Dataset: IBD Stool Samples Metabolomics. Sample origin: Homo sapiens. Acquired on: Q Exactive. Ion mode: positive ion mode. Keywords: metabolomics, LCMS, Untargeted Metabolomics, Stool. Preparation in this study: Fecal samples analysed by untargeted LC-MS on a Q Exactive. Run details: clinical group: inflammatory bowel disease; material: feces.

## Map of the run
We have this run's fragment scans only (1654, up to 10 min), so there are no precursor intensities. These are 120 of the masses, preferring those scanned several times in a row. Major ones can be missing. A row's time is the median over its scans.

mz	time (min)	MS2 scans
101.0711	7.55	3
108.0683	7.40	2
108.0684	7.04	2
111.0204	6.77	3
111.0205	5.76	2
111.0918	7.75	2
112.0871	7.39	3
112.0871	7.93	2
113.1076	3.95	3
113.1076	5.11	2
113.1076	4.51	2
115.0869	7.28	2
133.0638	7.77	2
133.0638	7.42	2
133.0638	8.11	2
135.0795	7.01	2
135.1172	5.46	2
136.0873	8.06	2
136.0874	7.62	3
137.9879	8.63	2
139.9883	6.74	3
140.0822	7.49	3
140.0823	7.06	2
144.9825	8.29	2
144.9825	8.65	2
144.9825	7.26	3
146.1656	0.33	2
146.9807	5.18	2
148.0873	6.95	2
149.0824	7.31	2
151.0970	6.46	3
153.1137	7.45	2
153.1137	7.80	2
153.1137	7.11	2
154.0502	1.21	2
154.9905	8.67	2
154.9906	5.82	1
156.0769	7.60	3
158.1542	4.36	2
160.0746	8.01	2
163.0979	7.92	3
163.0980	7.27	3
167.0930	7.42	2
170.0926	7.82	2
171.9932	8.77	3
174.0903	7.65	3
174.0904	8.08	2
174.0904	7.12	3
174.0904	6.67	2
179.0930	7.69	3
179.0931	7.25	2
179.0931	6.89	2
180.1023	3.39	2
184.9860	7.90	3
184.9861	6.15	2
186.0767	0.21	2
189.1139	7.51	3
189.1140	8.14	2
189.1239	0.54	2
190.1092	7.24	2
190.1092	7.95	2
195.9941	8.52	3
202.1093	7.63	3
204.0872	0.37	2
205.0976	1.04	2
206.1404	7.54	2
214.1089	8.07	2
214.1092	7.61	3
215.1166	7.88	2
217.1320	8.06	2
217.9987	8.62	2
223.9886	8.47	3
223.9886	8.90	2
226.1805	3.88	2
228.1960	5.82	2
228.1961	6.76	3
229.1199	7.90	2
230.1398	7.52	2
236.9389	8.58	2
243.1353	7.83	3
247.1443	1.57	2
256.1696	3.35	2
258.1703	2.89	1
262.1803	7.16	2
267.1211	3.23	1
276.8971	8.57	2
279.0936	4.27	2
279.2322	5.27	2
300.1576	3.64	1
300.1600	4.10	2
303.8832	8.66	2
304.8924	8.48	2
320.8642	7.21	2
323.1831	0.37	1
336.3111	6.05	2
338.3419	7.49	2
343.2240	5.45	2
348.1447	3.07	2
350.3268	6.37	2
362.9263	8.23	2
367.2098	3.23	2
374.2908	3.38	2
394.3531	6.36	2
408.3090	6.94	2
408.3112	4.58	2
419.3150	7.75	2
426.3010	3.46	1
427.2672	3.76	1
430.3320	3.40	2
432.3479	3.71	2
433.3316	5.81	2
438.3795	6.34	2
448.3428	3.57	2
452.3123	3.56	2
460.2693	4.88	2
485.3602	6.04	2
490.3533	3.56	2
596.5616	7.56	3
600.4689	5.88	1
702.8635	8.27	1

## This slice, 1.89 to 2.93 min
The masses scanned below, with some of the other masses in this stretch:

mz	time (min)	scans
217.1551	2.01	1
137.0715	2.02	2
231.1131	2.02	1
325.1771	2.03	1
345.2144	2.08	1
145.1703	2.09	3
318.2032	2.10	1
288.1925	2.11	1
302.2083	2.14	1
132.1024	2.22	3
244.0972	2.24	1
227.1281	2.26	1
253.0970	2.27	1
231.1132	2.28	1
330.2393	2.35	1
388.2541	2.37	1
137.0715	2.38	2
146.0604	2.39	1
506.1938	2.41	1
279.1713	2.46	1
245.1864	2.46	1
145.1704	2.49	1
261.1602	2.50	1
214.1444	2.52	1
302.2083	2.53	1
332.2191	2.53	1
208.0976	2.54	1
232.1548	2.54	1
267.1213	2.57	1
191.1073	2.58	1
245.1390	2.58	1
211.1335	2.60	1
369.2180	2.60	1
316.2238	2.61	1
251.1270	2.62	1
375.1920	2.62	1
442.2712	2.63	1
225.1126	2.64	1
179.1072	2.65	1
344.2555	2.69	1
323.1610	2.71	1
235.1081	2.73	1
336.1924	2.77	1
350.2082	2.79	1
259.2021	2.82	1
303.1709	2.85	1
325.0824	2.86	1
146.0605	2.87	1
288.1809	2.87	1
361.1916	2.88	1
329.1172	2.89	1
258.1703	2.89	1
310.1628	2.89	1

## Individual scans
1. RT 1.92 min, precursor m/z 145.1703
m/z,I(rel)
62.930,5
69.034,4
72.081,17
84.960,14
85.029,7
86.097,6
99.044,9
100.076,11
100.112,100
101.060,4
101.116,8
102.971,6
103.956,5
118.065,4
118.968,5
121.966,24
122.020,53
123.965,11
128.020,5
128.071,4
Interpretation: C8H21N2+; most likely C8H20N2 as [M+H]+. No structure assigned.
Fragment ions: 72.081 C4H10N+ (C4H11N lost); 86.097 C5H12N+ (C3H9N lost); 100.112 C6H14N+ (C2H7N lost)

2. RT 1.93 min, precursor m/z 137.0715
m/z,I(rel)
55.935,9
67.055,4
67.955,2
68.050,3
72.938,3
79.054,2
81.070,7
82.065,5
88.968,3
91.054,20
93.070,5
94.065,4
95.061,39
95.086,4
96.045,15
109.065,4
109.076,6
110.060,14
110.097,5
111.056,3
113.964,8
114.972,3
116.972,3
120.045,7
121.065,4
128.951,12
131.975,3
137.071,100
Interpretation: Ion formula C7H9N2O+; adduct and structure open.
Fragment ions: 67.055 C5H7+ (C2H2N2O lost); 68.050 C4H6N+ (C3H3NO lost); 79.054 C6H7+ (CH2N2O lost); 81.070 C6H9+ (CN2O lost); 82.065 C5H8N+ (C2HNO lost); 94.065 C6H8N+ (HNCO lost); 95.061 C5H7N2+ (C2H2O lost); 96.045 C5H6NO+ (C2H3N lost); 109.076 C6H9N2+ (CO lost); 110.060 C6H8NO+ (HCN lost); 111.056 C5H7N2O+ (C2H2 lost); 120.045 C7H6NO+ (NH3 lost); 137.071 precursor

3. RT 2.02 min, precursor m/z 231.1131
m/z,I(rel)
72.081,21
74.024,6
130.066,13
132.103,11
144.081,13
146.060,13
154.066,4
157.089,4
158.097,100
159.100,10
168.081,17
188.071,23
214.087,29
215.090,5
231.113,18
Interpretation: [M+H]+, C13H14N2O2, CC1NC(C(=O)O)Cc2c1[nH]c1ccccc21, Tetrahydroharman-3-carboxylic acid [level 2].
Fragment ions: 74.024 C2H4NO2+; 130.066 C9H8N+ indolylmethyl (quinolinium); 144.081 C10H10N+ (C3H5NO2 lost); 146.060 C9H8NO+ (C4H7NO lost); 154.066 C11H8N+ (C2H7NO2 lost); 158.097 C11H12N+ (C2H3NO2 lost); 168.081 C12H10N+ (CH5NO2 lost); 188.071 C11H10NO2+ (C2H5N lost); 214.087 C13H12NO2+ (NH3 lost); 231.113 precursor

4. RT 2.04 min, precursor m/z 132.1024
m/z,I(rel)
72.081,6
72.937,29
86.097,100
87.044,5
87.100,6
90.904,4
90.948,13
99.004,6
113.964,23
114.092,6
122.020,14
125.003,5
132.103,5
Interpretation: C6H14NO2+; most likely C6H13NO2 as [M+H]+. No structure assigned.
Fragment ions: 72.081 C4H10N+ (C2H4O2 lost); 86.097 C5H12N+ (CH2O2 lost); 87.044 C4H7O2+ (C2H7N lost); 114.092 C6H12NO+ (H2O lost); 132.103 precursor
Structure candidates for C6H13NO2 [M+H]+, most likely first: Leucine, CC(C)CC(N)C(=O)O, p=0.29; Isoleucine, CCC(C)C(N)C(=O)O, p=0.12; Norleucine, CCCCC(N)C(=O)O, p=0.05; none of these, p=0.54

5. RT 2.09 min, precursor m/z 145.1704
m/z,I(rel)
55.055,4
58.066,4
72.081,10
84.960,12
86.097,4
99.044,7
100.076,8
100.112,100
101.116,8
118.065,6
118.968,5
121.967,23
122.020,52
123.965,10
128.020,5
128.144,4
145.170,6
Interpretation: C8H21N2+; most likely C8H20N2 as [M+H]+. No structure assigned.
Fragment ions: 55.055 C4H7+; 58.066 C3H8N+ (C5H13N lost); 72.081 C4H10N+ (C4H11N lost); 86.097 C5H12N+ (C3H9N lost); 100.112 C6H14N+ (C2H7N lost); 128.144 C8H18N+ (NH3 lost); 145.170 precursor

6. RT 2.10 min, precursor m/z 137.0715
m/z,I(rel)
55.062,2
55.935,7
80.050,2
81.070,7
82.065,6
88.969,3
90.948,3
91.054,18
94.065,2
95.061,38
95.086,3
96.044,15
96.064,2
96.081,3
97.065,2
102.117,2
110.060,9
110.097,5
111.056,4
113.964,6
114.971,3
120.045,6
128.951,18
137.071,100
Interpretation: Ion formula C7H9N2O+; adduct and structure open.
Fragment ions: 80.050 C5H6N+ (C2H3NO lost); 81.070 C6H9+ (CN2O lost); 82.065 C5H8N+ (C2HNO lost); 94.065 C6H8N+ (HNCO lost); 95.061 C5H7N2+ (C2H2O lost); 96.044 C5H6NO+ (C2H3N lost); 97.065 C6H9O+ (CN2 lost); 110.060 C6H8NO+ (HCN lost); 111.056 C5H7N2O+ (C2H2 lost); 120.045 C7H6NO+ (NH3 lost); 137.071 precursor

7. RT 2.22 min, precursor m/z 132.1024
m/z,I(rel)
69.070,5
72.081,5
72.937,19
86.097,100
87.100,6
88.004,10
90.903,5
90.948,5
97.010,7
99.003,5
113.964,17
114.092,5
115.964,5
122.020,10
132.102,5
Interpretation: C6H14NO2+; most likely C6H13NO2 as [M+H]+. No structure assigned.
Fragment ions: 69.070 C5H9+ (CH5NO2 lost); 72.081 C4H10N+ (C2H4O2 lost); 86.097 C5H12N+ (CH2O2 lost); 114.092 C6H12NO+ (H2O lost); 132.102 precursor
Structure candidates for C6H13NO2 [M+H]+, most likely first: Leucine, CC(C)CC(N)C(=O)O, p=0.28; Isoleucine, CCC(C)C(N)C(=O)O, p=0.12; Norleucine, CCCCC(N)C(=O)O, p=0.05; none of these, p=0.55

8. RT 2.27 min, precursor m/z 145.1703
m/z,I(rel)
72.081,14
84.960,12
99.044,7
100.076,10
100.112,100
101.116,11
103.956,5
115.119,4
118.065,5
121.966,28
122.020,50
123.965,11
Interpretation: C8H21N2+; most likely C8H20N2 as [M+H]+. No structure assigned.
Fragment ions: 72.081 C4H10N+ (C4H11N lost); 100.112 C6H14N+ (C2H7N lost)

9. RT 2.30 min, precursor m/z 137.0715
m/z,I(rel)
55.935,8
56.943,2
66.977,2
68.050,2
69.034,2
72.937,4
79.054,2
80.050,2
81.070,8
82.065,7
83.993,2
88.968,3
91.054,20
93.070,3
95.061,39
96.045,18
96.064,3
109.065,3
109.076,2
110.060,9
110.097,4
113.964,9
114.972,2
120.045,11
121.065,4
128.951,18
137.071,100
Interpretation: Ion formula C7H9N2O+; adduct and structure open.
Fragment ions: 68.050 C4H6N+ (C3H3NO lost); 69.034 C4H5O+ (C3H4N2 lost); 79.054 C6H7+ (CH2N2O lost); 80.050 C5H6N+ (C2H3NO lost); 81.070 C6H9+ (CN2O lost); 82.065 C5H8N+ (C2HNO lost); 95.061 C5H7N2+ (C2H2O lost); 96.045 C5H6NO+ (C2H3N lost); 109.076 C6H9N2+ (CO lost); 110.060 C6H8NO+ (HCN lost); 120.045 C7H6NO+ (NH3 lost); 137.071 precursor

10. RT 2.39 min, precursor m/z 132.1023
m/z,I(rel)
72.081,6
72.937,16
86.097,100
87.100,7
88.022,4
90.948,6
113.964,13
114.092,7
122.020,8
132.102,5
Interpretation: C6H14NO2+; most likely C6H13NO2 as [M+H]+. No structure assigned.
Fragment ions: 72.081 C4H10N+ (C2H4O2 lost); 86.097 C5H12N+ (CH2O2 lost); 114.092 C6H12NO+ (H2O lost); 132.102 precursor
Structure candidates for C6H13NO2 [M+H]+, most likely first: Leucine, CC(C)CC(N)C(=O)O, p=0.29; Isoleucine, CCC(C)C(N)C(=O)O, p=0.12; Norleucine, CCCCC(N)C(=O)O, p=0.05; none of these, p=0.54

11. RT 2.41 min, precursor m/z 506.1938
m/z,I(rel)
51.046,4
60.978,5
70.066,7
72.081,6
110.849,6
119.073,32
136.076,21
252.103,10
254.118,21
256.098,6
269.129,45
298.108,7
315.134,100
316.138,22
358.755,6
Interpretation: C27H28N3O7+; most likely C27H27N3O7 as [M+H]+. No structure assigned.
Fragment ions: 70.066 C4H8N+; 72.081 C4H10N+; 119.073 C8H9N+•; 136.076 C8H10NO+; 252.103 C16H14NO2+; 254.118 C16H16NO2+; 256.098 C15H14NO3+; 269.129 C16H17N2O2+; 298.108 C17H16NO4+; 315.134 C17H19N2O4+

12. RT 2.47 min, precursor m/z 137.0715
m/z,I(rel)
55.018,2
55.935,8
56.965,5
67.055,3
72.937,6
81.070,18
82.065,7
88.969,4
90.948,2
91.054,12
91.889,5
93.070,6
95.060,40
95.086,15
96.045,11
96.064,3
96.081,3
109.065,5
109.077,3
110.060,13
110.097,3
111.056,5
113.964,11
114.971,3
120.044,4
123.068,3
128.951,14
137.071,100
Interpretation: Ion formula C7H9N2O+; adduct and structure open.
Fragment ions: 55.018 C3H3O+ (C4H6N2 lost); 67.055 C5H7+ (C2H2N2O lost); 81.070 C6H9+ (CN2O lost); 82.065 C5H8N+ (C2HNO lost); 95.060 C5H7N2+ (C2H2O lost); 96.045 C5H6NO+ (C2H3N lost); 109.077 C6H9N2+ (CO lost); 110.060 C6H8NO+ (HCN lost); 111.056 C5H7N2O+ (C2H2 lost); 120.044 C7H6NO+ (NH3 lost); 137.071 precursor

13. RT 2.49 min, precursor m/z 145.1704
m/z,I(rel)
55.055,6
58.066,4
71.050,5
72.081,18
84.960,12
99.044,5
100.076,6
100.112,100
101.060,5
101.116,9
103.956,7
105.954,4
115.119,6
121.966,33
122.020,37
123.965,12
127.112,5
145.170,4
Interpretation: C8H21N2+; most likely C8H20N2 as [M+H]+. No structure assigned.
Fragment ions: 55.055 C4H7+; 58.066 C3H8N+ (C5H13N lost); 72.081 C4H10N+ (C4H11N lost); 100.112 C6H14N+ (C2H7N lost); 145.170 precursor
Structure candidates for C8H20N2 [M+H]+, most likely first: N,N'-diethylbutane-1,4-diamine, CCNCCCCNCC, p=0.32; none of these, p=0.68

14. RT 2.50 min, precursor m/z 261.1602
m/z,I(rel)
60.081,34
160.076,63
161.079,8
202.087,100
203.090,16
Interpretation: Ion formula C15H21N2O2+; adduct and structure open.
Fragment ions: 60.081 C3H10N+; 160.076 C10H10NO+; 202.087 C12H12NO2+ (C3H9N lost)

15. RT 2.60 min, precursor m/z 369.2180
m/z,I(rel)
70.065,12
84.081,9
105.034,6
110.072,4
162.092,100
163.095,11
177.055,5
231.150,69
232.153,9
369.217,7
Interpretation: C22H29N2O3+; most likely C22H28N2O3 as [M+H]+. No structure assigned.
Fragment ions: 70.065 C4H8N+; 84.081 C5H10N+; 105.034 C7H5O+; 162.092 C10H12NO+; 177.055 C10H9O3+; 231.150 C14H19N2O+; 369.217 precursor

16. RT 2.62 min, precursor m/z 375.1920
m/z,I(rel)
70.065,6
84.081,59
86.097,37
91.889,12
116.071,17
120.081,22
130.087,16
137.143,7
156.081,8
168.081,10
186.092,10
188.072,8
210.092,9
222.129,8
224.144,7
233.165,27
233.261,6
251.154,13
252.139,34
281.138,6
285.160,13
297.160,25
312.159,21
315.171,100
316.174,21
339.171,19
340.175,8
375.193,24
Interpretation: C20H27N2O5+; most likely C20H26N2O5 as [M+H]+. No structure assigned.
Fragment ions: 70.065 C4H8N+; 84.081 C5H10N+; 86.097 C5H12N+; 116.071 C5H10NO2+; 120.081 C8H10N+; 130.087 C6H12NO2+; 156.081 C11H10N+; 168.081 C12H10N+; 186.092 C12H12NO+; 188.072 C11H10NO2+; 210.092 C14H12NO+; 222.129 C16H16N+; 224.144 C16H18N+; 233.165 C14H21N2O+; 251.154 C17H19N2+; 252.139 C17H18NO+; 285.160 C17H21N2O2+ (C3H6O3 lost); 297.160 C18H21N2O2+ (C2H6O3 lost); 312.159 C19H22NO3+ (CH5NO2 lost); 315.171 C18H23N2O3+ (C2H4O2 lost); 339.171 C20H23N2O3+ (2 H2O lost); 375.193 precursor

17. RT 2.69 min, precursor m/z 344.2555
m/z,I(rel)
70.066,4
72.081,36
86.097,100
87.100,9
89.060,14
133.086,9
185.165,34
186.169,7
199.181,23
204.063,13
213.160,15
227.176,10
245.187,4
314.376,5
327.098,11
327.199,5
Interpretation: C17H34N3O4+; most likely C17H33N3O4 as [M+H]+. No structure assigned.
Fragment ions: 70.066 C4H8N+; 72.081 C4H10N+; 86.097 C5H12N+; 185.165 C10H21N2O+; 199.181 C11H23N2O+; 213.160 C11H21N2O2+; 227.176 C12H23N2O2+; 245.187 C12H25N2O3+ (C5H9NO lost)

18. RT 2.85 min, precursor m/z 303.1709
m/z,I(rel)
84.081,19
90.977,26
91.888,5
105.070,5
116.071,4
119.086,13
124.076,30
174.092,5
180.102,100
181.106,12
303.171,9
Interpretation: Tentative composition C17H23N2O3+.
Fragment ions: 84.081 C5H10N+; 105.070 C8H9+; 116.071 C5H10NO2+; 119.086 C9H11+; 124.076 C7H10NO+; 174.092 C11H12NO+; 180.102 C10H14NO2+; 303.171 precursor

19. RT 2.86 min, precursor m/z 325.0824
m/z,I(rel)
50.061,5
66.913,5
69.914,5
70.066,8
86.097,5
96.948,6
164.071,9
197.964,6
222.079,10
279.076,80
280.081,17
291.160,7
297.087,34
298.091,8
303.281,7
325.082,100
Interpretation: Ion formula C17H13N2O5+; adduct and structure open.
Fragment ions: 222.079 C14H10N2O+•; 279.076 C16H11N2O3+ (CH2O2 lost); 297.087 C16H13N2O4+ (CO lost); 325.082 precursor

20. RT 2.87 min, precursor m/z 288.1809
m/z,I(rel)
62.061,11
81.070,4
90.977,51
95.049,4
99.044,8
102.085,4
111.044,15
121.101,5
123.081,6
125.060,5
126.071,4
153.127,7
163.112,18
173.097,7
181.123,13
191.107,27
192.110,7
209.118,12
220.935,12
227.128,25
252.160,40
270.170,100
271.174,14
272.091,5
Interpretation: C14H26NO5+; most likely C14H25NO5 as [M+H]+. No structure assigned.
Fragment ions: 62.061 C2H8NO+; 81.070 C6H9+; 95.049 C6H7O+; 99.044 C5H7O2+; 111.044 C6H7O2+; 121.101 C9H13+; 123.081 C8H11O+; 125.060 C7H9O2+; 153.127 C10H17O+; 163.112 C11H15O+; 173.097 C12H13O+; 181.123 C11H17O2+; 191.107 C12H15O2+; 209.118 C12H17O3+; 227.128 C12H19O4+ (C2H7NO lost); 252.160 C14H22NO3+ (2 H2O lost); 270.170 C14H24NO4+ (H2O lost)
Structure candidates for C14H25NO5 [M+H]+, most likely first: O=C(O)CCCCCCCC(=O)CCC(=O)NCCO, p=0.11; none of these, p=0.89

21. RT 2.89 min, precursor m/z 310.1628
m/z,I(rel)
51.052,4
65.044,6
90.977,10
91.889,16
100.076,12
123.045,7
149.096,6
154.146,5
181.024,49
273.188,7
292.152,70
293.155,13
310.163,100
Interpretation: Comes out with scan 20, and the two masses fit one molecule, C14H25NO5, as [M+H]+ there and [M+Na]+ here. That would make the ion C14H25NNaO5+.

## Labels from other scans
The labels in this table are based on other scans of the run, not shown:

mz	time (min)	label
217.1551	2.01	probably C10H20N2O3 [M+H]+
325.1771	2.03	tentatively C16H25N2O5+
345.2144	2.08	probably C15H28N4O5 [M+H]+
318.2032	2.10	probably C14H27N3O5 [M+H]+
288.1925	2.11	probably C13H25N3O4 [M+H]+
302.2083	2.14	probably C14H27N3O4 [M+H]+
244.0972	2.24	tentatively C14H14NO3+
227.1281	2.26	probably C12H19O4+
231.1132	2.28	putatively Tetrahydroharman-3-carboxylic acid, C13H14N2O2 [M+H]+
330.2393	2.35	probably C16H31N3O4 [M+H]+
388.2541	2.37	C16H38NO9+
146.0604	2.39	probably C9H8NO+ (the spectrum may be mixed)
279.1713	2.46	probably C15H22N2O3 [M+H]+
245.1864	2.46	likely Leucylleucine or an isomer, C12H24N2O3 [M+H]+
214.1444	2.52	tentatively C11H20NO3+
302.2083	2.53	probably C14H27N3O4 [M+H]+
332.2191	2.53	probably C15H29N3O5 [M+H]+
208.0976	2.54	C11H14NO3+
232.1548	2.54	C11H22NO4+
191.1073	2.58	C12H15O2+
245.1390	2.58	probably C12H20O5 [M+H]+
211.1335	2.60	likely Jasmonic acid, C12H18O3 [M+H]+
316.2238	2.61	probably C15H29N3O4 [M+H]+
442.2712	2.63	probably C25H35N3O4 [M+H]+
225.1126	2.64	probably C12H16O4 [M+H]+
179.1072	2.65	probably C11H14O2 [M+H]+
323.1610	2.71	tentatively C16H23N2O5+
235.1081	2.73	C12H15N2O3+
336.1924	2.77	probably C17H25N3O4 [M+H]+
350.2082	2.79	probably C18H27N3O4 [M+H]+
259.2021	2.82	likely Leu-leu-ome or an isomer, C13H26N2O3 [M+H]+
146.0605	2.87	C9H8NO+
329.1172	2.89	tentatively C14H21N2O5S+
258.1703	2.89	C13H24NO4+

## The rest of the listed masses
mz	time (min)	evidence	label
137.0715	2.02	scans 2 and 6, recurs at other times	C7H9N2O+ (perhaps background, or a peak's tail)
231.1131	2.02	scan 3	putatively Tetrahydroharman-3-carboxylic acid, C13H14N2O2 [M+H]+
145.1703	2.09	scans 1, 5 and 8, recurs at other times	probably C8H20N2 [M+H]+ (perhaps background, or a peak's tail)
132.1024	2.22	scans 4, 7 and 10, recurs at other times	probably C6H13NO2 [M+H]+ (perhaps background, or a peak's tail)
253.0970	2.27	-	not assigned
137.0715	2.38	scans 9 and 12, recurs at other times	C7H9N2O+ (perhaps background, or a peak's tail)
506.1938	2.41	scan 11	probably C27H27N3O7 [M+H]+
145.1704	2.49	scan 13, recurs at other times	probably C8H20N2 [M+H]+ (perhaps background, or a peak's tail)
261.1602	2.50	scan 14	C15H21N2O2+
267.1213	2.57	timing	probably [M+Na]+ of the molecule that gives 245.1390 (C12H20O5)
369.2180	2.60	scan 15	probably C22H28N2O3 [M+H]+
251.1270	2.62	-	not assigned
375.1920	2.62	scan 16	probably C20H26N2O5 [M+H]+
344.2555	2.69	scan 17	probably C17H33N3O4 [M+H]+
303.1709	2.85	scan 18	tentatively C17H23N2O3+
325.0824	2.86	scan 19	C17H13N2O5+
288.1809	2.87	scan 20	probably C14H25NO5 [M+H]+
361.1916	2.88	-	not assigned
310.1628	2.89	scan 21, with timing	probably [M+Na]+ of the molecule that gives 288.1809 (C14H25NO5)

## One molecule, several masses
- At 2.58 min, 2 masses probably come from one molecule, C12H20O5: 245.1390 [M+H]+ and 267.1213 [M+Na]+.
- At 2.87 min, 2 masses probably come from one molecule, C14H25NO5: 288.1809 [M+H]+ and 310.1628 [M+Na]+.